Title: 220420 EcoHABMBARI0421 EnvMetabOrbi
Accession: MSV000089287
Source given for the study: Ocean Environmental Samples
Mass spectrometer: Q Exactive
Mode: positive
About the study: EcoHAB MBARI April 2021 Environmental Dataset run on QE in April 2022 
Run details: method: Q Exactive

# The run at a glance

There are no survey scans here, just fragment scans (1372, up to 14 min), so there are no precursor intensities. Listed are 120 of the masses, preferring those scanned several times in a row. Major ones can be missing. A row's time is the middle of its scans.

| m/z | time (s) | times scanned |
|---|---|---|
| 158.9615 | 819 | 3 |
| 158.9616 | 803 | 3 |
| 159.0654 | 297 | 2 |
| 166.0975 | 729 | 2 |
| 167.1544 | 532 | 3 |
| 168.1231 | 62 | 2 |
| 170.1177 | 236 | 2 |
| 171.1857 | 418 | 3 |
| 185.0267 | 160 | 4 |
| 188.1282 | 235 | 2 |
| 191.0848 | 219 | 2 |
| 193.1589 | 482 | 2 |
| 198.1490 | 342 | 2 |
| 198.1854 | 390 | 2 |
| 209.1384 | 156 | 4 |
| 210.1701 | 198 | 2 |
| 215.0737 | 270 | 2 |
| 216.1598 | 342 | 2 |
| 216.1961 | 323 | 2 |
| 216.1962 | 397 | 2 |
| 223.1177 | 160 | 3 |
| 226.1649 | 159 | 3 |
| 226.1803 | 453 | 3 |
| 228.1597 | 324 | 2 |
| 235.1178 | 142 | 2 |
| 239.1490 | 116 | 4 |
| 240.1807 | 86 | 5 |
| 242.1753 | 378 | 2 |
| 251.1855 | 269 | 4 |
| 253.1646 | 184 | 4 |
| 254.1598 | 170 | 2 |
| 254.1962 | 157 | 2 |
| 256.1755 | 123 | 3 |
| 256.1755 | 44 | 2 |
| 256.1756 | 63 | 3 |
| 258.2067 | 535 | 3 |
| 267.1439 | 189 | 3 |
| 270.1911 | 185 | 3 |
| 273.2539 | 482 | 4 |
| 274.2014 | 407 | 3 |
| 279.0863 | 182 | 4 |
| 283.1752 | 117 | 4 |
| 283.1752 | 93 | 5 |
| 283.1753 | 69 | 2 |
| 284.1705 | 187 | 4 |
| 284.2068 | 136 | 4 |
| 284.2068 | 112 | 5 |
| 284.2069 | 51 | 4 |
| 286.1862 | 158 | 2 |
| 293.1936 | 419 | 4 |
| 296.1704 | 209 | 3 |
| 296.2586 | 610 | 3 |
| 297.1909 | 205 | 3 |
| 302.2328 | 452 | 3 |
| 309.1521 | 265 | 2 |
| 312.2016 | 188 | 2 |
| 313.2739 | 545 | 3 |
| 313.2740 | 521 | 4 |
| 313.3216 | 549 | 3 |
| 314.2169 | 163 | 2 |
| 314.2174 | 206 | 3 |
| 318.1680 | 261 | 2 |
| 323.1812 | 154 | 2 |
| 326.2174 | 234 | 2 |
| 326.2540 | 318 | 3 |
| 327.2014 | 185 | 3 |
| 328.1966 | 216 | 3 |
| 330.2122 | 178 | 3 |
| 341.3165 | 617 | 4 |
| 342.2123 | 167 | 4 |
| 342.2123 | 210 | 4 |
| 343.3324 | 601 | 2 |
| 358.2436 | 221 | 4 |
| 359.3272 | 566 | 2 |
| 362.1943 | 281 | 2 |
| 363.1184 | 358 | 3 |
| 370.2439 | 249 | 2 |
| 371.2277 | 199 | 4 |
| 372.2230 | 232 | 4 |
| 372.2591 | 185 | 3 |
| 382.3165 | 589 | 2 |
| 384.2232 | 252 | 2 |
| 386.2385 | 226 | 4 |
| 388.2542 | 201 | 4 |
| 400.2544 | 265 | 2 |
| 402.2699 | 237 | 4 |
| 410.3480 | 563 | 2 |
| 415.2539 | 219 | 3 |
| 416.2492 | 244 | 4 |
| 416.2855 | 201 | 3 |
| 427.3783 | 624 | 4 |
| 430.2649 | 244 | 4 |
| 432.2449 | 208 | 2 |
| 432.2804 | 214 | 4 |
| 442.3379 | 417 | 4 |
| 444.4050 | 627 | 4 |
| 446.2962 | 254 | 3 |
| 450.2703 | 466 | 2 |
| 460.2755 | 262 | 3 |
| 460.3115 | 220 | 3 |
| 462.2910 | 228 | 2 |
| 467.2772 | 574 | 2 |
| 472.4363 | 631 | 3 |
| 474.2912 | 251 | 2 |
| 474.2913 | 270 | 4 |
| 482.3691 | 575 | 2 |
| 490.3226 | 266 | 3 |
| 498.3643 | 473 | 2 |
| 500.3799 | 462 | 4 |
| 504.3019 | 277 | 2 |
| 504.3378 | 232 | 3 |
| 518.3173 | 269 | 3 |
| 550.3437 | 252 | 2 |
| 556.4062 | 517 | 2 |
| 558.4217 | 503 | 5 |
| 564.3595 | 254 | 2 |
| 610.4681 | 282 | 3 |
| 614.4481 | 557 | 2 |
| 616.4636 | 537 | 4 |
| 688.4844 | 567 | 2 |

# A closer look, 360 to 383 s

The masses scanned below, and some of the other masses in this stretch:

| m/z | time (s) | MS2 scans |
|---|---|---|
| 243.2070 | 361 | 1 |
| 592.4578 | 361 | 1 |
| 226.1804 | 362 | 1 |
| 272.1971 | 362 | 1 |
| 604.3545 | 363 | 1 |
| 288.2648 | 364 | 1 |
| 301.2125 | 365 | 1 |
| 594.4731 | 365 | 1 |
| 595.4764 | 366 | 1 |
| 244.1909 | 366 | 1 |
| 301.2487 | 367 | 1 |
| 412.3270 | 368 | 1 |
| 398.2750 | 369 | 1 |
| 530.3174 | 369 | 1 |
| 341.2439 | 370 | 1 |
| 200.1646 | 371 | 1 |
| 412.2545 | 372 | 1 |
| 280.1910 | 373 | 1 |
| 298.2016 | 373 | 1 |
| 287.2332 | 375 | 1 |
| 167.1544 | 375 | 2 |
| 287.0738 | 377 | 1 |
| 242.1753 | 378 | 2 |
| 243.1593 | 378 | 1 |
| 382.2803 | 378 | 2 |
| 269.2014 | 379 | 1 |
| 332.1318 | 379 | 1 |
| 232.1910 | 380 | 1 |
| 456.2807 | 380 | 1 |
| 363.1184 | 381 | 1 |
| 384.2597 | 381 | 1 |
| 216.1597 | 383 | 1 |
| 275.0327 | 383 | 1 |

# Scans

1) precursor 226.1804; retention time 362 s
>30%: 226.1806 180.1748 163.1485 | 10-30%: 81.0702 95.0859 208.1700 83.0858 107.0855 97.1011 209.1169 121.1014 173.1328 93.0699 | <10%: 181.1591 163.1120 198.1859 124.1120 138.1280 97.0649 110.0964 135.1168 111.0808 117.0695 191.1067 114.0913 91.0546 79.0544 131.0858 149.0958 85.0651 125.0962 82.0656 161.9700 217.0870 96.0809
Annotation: Level 3: related to the [M+H-H2O]+ ion of Brassylic acid, O=C(O)CCCCCCCCCCCC(=O)O, with +HN -O (-0.9840 Da). (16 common, 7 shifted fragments) Ion formula C13H24NO2+. The formula is firmer than the structure.
Peak assignments:
226.1806 = C13H24NO2+ (precursor)
208.1700 = C13H22NO+ loss of H2O
181.1591 = C12H21O+ loss of CH3NO
180.1748 = C12H22N+ loss of CH2O2
173.1328 = C13H17+ loss of 2 H2O + NH3
163.1485 = C12H19+ loss of CH5NO2
138.1280 = C9H16N+ loss of C4H8O2
135.1168 = C10H15+ loss of C3H9NO2
131.0858 = C10H11+
125.0962 = C8H13O+
124.1120 = C8H14N+
121.1014 = C9H13+
117.0695 = C9H9+
114.0913 = C6H12NO+
111.0808 = C7H11O+
110.0964 = C7H12N+
107.0855 = C8H11+
97.1011 = C7H13+
97.0649 = C6H9O+
96.0809 = C6H10N+
95.0859 = C7H11+
93.0699 = C7H9+
91.0546 = C7H7+
85.0651 = C5H9O+
83.0858 = C6H11+
82.0656 = C5H8N+
81.0702 = C6H9+
79.0544 = C6H7+

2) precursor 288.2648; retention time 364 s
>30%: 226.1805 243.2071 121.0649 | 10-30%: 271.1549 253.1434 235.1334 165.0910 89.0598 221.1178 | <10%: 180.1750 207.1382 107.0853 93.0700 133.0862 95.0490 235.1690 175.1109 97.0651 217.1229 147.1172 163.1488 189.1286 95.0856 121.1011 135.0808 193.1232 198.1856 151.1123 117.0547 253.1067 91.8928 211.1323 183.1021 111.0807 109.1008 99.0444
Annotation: Precursor loses C2H7N to 243.2071. By mass alone: 95.0856 C7H11+, 89.0598 C4H9O2+.

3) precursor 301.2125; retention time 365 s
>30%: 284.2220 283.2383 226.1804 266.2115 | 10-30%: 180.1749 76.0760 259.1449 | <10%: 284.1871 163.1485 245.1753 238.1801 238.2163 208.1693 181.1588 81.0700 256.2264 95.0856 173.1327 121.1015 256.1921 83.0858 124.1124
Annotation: Ion formula probably C15H29N2O4+. This spectrum alone may not be enough to confirm it. Some main peaks are unassigned, so the spectrum may be mixed.

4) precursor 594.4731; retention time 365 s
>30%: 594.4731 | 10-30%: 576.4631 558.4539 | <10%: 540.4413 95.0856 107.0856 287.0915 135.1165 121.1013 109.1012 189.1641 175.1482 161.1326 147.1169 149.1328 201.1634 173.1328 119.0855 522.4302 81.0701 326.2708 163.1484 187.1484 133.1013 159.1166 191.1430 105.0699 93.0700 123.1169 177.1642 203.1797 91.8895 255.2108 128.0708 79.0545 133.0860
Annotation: C35H64NO6+; most likely C35H63NO6 as [M+H]+. No structure assigned. Estimated probability 0.85.
Peak assignments:
594.4731 = C35H64NO6+ (precursor)
576.4631 = C35H62NO5+ loss of H2O
558.4539 = C35H60NO4+ loss of 2 H2O
540.4413 = C35H58NO3+ loss of 3 H2O
522.4302 = C35H56NO2+
255.2108 = C19H27+
203.1797 = C15H23+
201.1634 = C15H21+
191.1430 = C13H19O+
189.1641 = C14H21+
187.1484 = C14H19+
177.1642 = C13H21+
175.1482 = C13H19+
173.1328 = C13H17+
163.1484 = C12H19+
161.1326 = C12H17+
159.1166 = C12H15+
149.1328 = C11H17+
147.1169 = C11H15+
135.1165 = C10H15+
133.1013 = C10H13+
128.0708 = C6H10NO2+
123.1169 = C9H15+
121.1013 = C9H13+
119.0855 = C9H11+
109.1012 = C8H13+
107.0856 = C8H11+
105.0699 = C8H9+
95.0856 = C7H11+
93.0700 = C7H9+
81.0701 = C6H9+
79.0545 = C6H7+

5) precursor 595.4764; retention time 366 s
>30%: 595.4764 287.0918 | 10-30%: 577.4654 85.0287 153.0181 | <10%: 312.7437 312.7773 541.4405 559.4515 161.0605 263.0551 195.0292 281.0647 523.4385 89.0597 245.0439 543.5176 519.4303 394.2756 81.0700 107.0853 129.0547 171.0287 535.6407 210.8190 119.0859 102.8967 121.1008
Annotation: The ion is C35H64NO6+. What was isolated is the M+1 isotope of that ion.

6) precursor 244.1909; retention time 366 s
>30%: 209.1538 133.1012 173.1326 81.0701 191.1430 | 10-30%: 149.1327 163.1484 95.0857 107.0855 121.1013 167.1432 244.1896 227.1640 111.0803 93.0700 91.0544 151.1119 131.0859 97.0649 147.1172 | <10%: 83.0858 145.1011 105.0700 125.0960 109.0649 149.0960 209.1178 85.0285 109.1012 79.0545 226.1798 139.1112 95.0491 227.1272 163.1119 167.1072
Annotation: C13H26NO3+; most likely C13H22O3 as [M+NH4]+. No structure assigned. Estimated probability 0.95.
Possible structures for C13H22O3 [M+NH4]+ (probability):
tridecane-2,7,12-trione, CC(=O)CCCCC(=O)CCCCC(C)=O, p=28%
something else, p=72%
Peak assignments:
244.1896 = C13H26NO3+ (precursor)
227.1640 = C13H23O3+ loss of NH3
226.1798 = C13H24NO2+ loss of H2O
209.1538 = C13H21O2+ loss of H2O + NH3
191.1430 = C13H19O+ loss of 2 H2O + NH3
173.1326 = C13H17+
167.1432 = C11H19O+ loss of C2H7NO2
167.1072 = C10H15O2+
163.1484 = C12H19+
163.1119 = C11H15O+
151.1119 = C10H15O+
149.1327 = C11H17+
149.0960 = C10H13O+
147.1172 = C11H15+
145.1011 = C11H13+
139.1112 = C9H15O+
133.1012 = C10H13+
131.0859 = C10H11+
125.0960 = C8H13O+
121.1013 = C9H13+
111.0803 = C7H11O+
109.1012 = C8H13+
109.0649 = C7H9O+
107.0855 = C8H11+
105.0700 = C8H9+
97.0649 = C6H9O+
95.0857 = C7H11+
95.0491 = C6H7O+
93.0700 = C7H9+
91.0544 = C7H7+
85.0285 = C4H5O2+
83.0858 = C6H11+
81.0701 = C6H9+
79.0545 = C6H7+

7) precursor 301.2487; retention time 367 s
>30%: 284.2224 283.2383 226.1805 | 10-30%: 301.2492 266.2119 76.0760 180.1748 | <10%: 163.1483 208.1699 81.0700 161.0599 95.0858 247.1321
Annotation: C16H33N2O3+; most likely C16H32N2O3 as [M+H]+. No structure assigned. Estimated probability 0.89.
Peak assignments:
301.2492 = C16H33N2O3+ (precursor)
284.2224 = C16H30NO3+ loss of NH3
283.2383 = C16H31N2O2+ loss of H2O
266.2119 = C16H28NO2+ loss of H2O + NH3
226.1805 = C13H24NO2+ loss of C3H9NO
208.1699 = C13H22NO+
180.1748 = C12H22N+
163.1483 = C12H19+
81.0700 = C6H9+
76.0760 = C3H10NO+

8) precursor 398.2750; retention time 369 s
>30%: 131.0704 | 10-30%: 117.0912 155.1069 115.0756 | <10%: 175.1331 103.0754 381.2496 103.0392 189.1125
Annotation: C18H40NO8+; most likely C18H36O8 as [M+NH4]+. No structure assigned. Estimated probability 0.94. Class: Organooxygen compounds.
Possible structures for C18H36O8 [M+NH4]+ (probability):
CC(O)COC(C)COC(C)COC(C)COC(C)COC(C)C(=O)O (in silico), p=14%
CC(O)COC(C)COC(C)COC(C)C(=O)OC(C)COC(C)CO, p=5%
something else, p=81%
Peak assignments:
381.2496 = C18H37O8+ loss of NH3
175.1331 = C9H19O3+
155.1069 = C9H15O2+
131.0704 = C6H11O3+
117.0912 = C6H13O2+
115.0756 = C6H11O2+
103.0754 = C5H11O2+
103.0392 = C4H7O3+

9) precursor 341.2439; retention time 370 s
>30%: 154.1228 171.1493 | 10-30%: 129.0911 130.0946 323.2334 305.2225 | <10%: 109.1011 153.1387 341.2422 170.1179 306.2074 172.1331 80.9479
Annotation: C18H33N2O4+; most likely C18H32N2O4 as [M+H]+. No structure assigned. Estimated probability 0.85.
Peak assignments:
341.2422 = C18H33N2O4+ (precursor)
323.2334 = C18H31N2O3+ loss of H2O
306.2074 = C18H28NO3+ loss of H2O + NH3
305.2225 = C18H29N2O2+ loss of 2 H2O
172.1331 = C9H18NO2+
171.1493 = C9H19N2O+
170.1179 = C9H16NO2+
154.1228 = C9H16NO+
153.1387 = C9H17N2+
129.0911 = C7H13O2+
109.1011 = C8H13+

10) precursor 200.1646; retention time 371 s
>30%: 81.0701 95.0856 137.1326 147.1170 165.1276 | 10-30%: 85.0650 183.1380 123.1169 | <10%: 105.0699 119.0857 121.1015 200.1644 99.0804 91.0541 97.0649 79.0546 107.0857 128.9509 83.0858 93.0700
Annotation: The ion is C11H22NO2+. Estimated probability 0.96.
Peak assignments:
200.1644 = C11H22NO2+ (precursor)
183.1380 = C11H19O2+ loss of NH3
165.1276 = C11H17O+ loss of H2O + NH3
147.1170 = C11H15+ loss of 2 H2O + NH3
137.1326 = C10H17+ loss of CH5NO2
123.1169 = C9H15+ loss of C2H7NO2
121.1015 = C9H13+
119.0857 = C9H11+
107.0857 = C8H11+
105.0699 = C8H9+
99.0804 = C6H11O+
97.0649 = C6H9O+
95.0856 = C7H11+
91.0541 = C7H7+
85.0650 = C5H9O+
83.0858 = C6H11+
81.0701 = C6H9+
79.0546 = C6H7+

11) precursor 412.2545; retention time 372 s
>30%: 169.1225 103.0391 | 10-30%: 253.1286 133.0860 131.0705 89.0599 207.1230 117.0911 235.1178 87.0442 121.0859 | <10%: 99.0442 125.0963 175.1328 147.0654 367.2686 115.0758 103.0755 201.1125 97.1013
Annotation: C18H38NO9+; most likely C18H34O9 as [M+NH4]+. No structure assigned. Estimated probability 0.98. Class: Carboxylic acids and derivatives.
Peak assignments:
253.1286 = C10H21O7+
235.1178 = C10H19O6+
207.1230 = C9H19O5+
201.1125 = C10H17O4+
175.1328 = C9H19O3+
169.1225 = C10H17O2+
147.0654 = C6H11O4+
133.0860 = C6H13O3+
131.0705 = C6H11O3+
125.0963 = C8H13O+
121.0859 = C5H13O3+
117.0911 = C6H13O2+
115.0758 = C6H11O2+
103.0755 = C5H11O2+
103.0391 = C4H7O3+
99.0442 = C5H7O2+
97.1013 = C7H13+
89.0599 = C4H9O2+
87.0442 = C4H7O2+

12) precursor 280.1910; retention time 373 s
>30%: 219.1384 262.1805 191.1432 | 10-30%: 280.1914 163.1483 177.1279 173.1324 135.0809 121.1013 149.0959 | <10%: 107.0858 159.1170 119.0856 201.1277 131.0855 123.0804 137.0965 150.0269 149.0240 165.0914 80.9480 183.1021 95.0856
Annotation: The ion is C16H26NO3+. Estimated probability 1.00.
Peak assignments:
280.1914 = C16H26NO3+ (precursor)
262.1805 = C16H24NO2+ loss of H2O
219.1384 = C14H19O2+ loss of C2H7NO
201.1277 = C14H17O+
191.1432 = C13H19O+ loss of C3H7NO2
177.1279 = C12H17O+
173.1324 = C13H17+
165.0914 = C10H13O2+
163.1483 = C12H19+
159.1170 = C12H15+
149.0959 = C10H13O+
149.0240 = C8H5O3+
137.0965 = C9H13O+
135.0809 = C9H11O+
131.0855 = C10H11+
123.0804 = C8H11O+
121.1013 = C9H13+
119.0856 = C9H11+
107.0858 = C8H11+

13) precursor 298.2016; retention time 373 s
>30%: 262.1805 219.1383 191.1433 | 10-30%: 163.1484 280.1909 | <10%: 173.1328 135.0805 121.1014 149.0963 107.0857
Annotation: The ion is C16H28NO4+. Estimated probability 1.00.
Peak assignments:
280.1909 = C16H26NO3+ loss of H2O
262.1805 = C16H24NO2+ loss of 2 H2O
219.1383 = C14H19O2+
191.1433 = C13H19O+
173.1328 = C13H17+
163.1484 = C12H19+
149.0963 = C10H13O+
135.0805 = C9H11O+
121.1014 = C9H13+
107.0857 = C8H11+

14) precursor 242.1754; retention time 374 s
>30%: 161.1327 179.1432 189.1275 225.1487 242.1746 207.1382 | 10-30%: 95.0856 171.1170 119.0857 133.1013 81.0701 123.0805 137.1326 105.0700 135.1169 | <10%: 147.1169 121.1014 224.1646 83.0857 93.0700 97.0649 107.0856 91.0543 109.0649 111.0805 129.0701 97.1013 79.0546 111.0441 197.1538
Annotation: The ion is C13H24NO3+. Estimated probability 0.99.
Peak assignments:
242.1746 = C13H24NO3+ (precursor)
225.1487 = C13H21O3+ loss of NH3
224.1646 = C13H22NO2+ loss of H2O
207.1382 = C13H19O2+ loss of H2O + NH3
189.1275 = C13H17O+ loss of 2 H2O + NH3
179.1432 = C12H19O+ loss of CH5NO2
171.1170 = C13H15+
161.1327 = C12H17+
147.1169 = C11H15+
137.1326 = C10H17+
135.1169 = C10H15+
133.1013 = C10H13+
123.0805 = C8H11O+
121.1014 = C9H13+
119.0857 = C9H11+
109.0649 = C7H9O+
107.0856 = C8H11+
105.0700 = C8H9+
97.0649 = C6H9O+
95.0856 = C7H11+
93.0700 = C7H9+
91.0543 = C7H7+
83.0857 = C6H11+
81.0701 = C6H9+

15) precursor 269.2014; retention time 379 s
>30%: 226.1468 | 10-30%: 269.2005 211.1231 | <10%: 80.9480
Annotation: C18H25N2+; most likely C18H24N2 as [M+H]+. No structure assigned. Estimated probability 0.97.
Possible structures for C18H24N2 [M+H]+ (probability):
4-N-phenyl-1-N,4-N-di(propan-2-yl)benzene-1,4-diamine, CC(C)Nc1ccc(N(c2ccccc2)C(C)C)cc1, p=22%
N-propan-2-yl-4-[4-(propan-2-ylamino)phenyl]aniline, CC(C)Nc1ccc(-c2ccc(NC(C)C)cc2)cc1, p=3%
something else, p=75%
Peak assignments:
269.2005 = C18H25N2+ (precursor)
226.1468 = C15H18N2+•
211.1231 = C14H15N2+ loss of C4H10

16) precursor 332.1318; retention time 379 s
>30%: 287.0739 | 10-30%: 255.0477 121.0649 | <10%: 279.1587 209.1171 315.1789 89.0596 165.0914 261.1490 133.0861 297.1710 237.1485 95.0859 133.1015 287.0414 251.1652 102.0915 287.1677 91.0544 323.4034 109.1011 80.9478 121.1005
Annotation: Precursor loses C2H7N to 287.0739. Ranked ion formulas (unconfirmed): C18H22NO3S+, score 0.71; C12H23NNaO8+, score 0.18. Top candidate: [M+H]+ of C18H21NO3S. Assuming C18H22NO3S+: assigned ions: 287.0739 C16H15O3S+, 261.1490 C16H21O3+, 255.0477 C15H11O2S+, 209.1171 C12H17O3+, 165.0914 C10H13O2+, 133.1015 C10H13+, 121.0649 C8H9O+, 109.1011 C8H13+, 102.0915 C5H12NO+, 95.0859 C7H11+, 91.0544 C7H7+.

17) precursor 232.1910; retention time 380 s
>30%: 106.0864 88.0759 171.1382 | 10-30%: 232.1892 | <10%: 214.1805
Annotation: [M+H]+ of C12H25NO3, probably N,N-bis(2-hydroxyethyl)octanamide, CCCCCCCC(=O)N(CCO)CCO. Estimated probability 0.78. Class: Fatty Acyls.
Possible structures for C12H25NO3 [M+H]+ (probability):
N,N-bis(2-hydroxyethyl)octanamide, CCCCCCCC(=O)N(CCO)CCO, p=78%
something else, p=22%
Peak assignments:
232.1892 = C12H26NO3+ (precursor)
214.1805 = C12H24NO2+ loss of H2O
171.1382 = C10H19O2+ loss of C2H7NO
106.0864 = C4H12NO2+ (piece *N(CCO)CCO)
88.0759 = C4H10NO+

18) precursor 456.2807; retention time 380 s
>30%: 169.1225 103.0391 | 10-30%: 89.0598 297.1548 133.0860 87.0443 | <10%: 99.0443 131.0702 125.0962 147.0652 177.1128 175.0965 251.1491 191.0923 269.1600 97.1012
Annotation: C20H42NO10+; most likely C20H38O10 as [M+NH4]+. No structure assigned. Estimated probability 0.91.
Peak assignments:
297.1548 = C12H25O8+
251.1491 = C11H23O6+
177.1128 = C8H17O4+
175.0965 = C8H15O4+
169.1225 = C10H17O2+
147.0652 = C6H11O4+
133.0860 = C6H13O3+
131.0702 = C6H11O3+
125.0962 = C8H13O+
103.0391 = C4H7O3+
99.0443 = C5H7O2+
89.0598 = C4H9O2+
87.0443 = C4H7O2+

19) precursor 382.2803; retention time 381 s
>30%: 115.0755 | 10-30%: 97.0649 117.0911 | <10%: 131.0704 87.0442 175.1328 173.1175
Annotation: C18H40NO7+; most likely C18H36O7 as [M+NH4]+. No structure assigned. Estimated probability 0.99. Class: Organooxygen compounds.
Possible structures for C18H36O7 [M+NH4]+ (probability):
CC(O)COC(C)COC(C)COC(C)COC(C)COCC1CO1 (in silico), p=7%
CC(O)COC(C)COCC(C)OCC(C)OCC1COC(C)(C)O1, p=4%
CC(=O)COCC(C)OCC(C)OCC(C)OCC(C)OCC(C)O (in silico), p=3%
something else, p=86%
Peak assignments:
131.0704 = C6H11O3+
117.0911 = C6H13O2+
115.0755 = C6H11O2+
97.0649 = C6H9O+
87.0442 = C4H7O2+

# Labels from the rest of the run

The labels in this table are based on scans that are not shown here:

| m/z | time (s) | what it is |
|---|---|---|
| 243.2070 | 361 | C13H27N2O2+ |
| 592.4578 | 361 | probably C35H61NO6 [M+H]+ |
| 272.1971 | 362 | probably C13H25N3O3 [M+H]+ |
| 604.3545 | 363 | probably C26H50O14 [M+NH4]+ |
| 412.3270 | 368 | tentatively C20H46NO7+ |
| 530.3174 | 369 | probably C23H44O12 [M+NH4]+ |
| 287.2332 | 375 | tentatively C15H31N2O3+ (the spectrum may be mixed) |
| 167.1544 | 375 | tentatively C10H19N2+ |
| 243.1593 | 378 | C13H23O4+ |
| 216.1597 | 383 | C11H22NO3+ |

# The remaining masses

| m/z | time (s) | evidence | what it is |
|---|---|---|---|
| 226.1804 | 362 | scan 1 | C13H24NO2+ |
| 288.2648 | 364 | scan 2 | no label |
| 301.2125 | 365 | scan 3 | tentatively C15H29N2O4+ (the spectrum may be mixed) |
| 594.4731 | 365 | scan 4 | probably C35H63NO6 [M+H]+ |
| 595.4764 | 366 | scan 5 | perhaps an isotope peak of C35H64NO6+ |
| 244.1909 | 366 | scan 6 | probably C13H22O3 [M+NH4]+ |
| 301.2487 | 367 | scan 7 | probably C16H32N2O3 [M+H]+ |
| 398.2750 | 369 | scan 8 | probably C18H36O8 [M+NH4]+ |
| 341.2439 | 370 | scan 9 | probably C18H32N2O4 [M+H]+ |
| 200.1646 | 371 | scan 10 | C11H22NO2+ |
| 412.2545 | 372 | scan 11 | probably C18H34O9 [M+NH4]+ |
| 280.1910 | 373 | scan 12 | C16H26NO3+ |
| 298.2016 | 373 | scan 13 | C16H28NO4+ |
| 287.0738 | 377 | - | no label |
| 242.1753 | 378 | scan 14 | C13H24NO3+ |
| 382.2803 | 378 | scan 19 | probably C18H36O7 [M+NH4]+ |
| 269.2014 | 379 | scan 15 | probably C18H24N2 [M+H]+ |
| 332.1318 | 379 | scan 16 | no label |
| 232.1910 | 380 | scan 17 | likely N,N-bis(2-hydroxyethyl)octanamide, C12H25NO3 [M+H]+, usually a lab contaminant |
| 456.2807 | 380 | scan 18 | probably C20H38O10 [M+NH4]+ |
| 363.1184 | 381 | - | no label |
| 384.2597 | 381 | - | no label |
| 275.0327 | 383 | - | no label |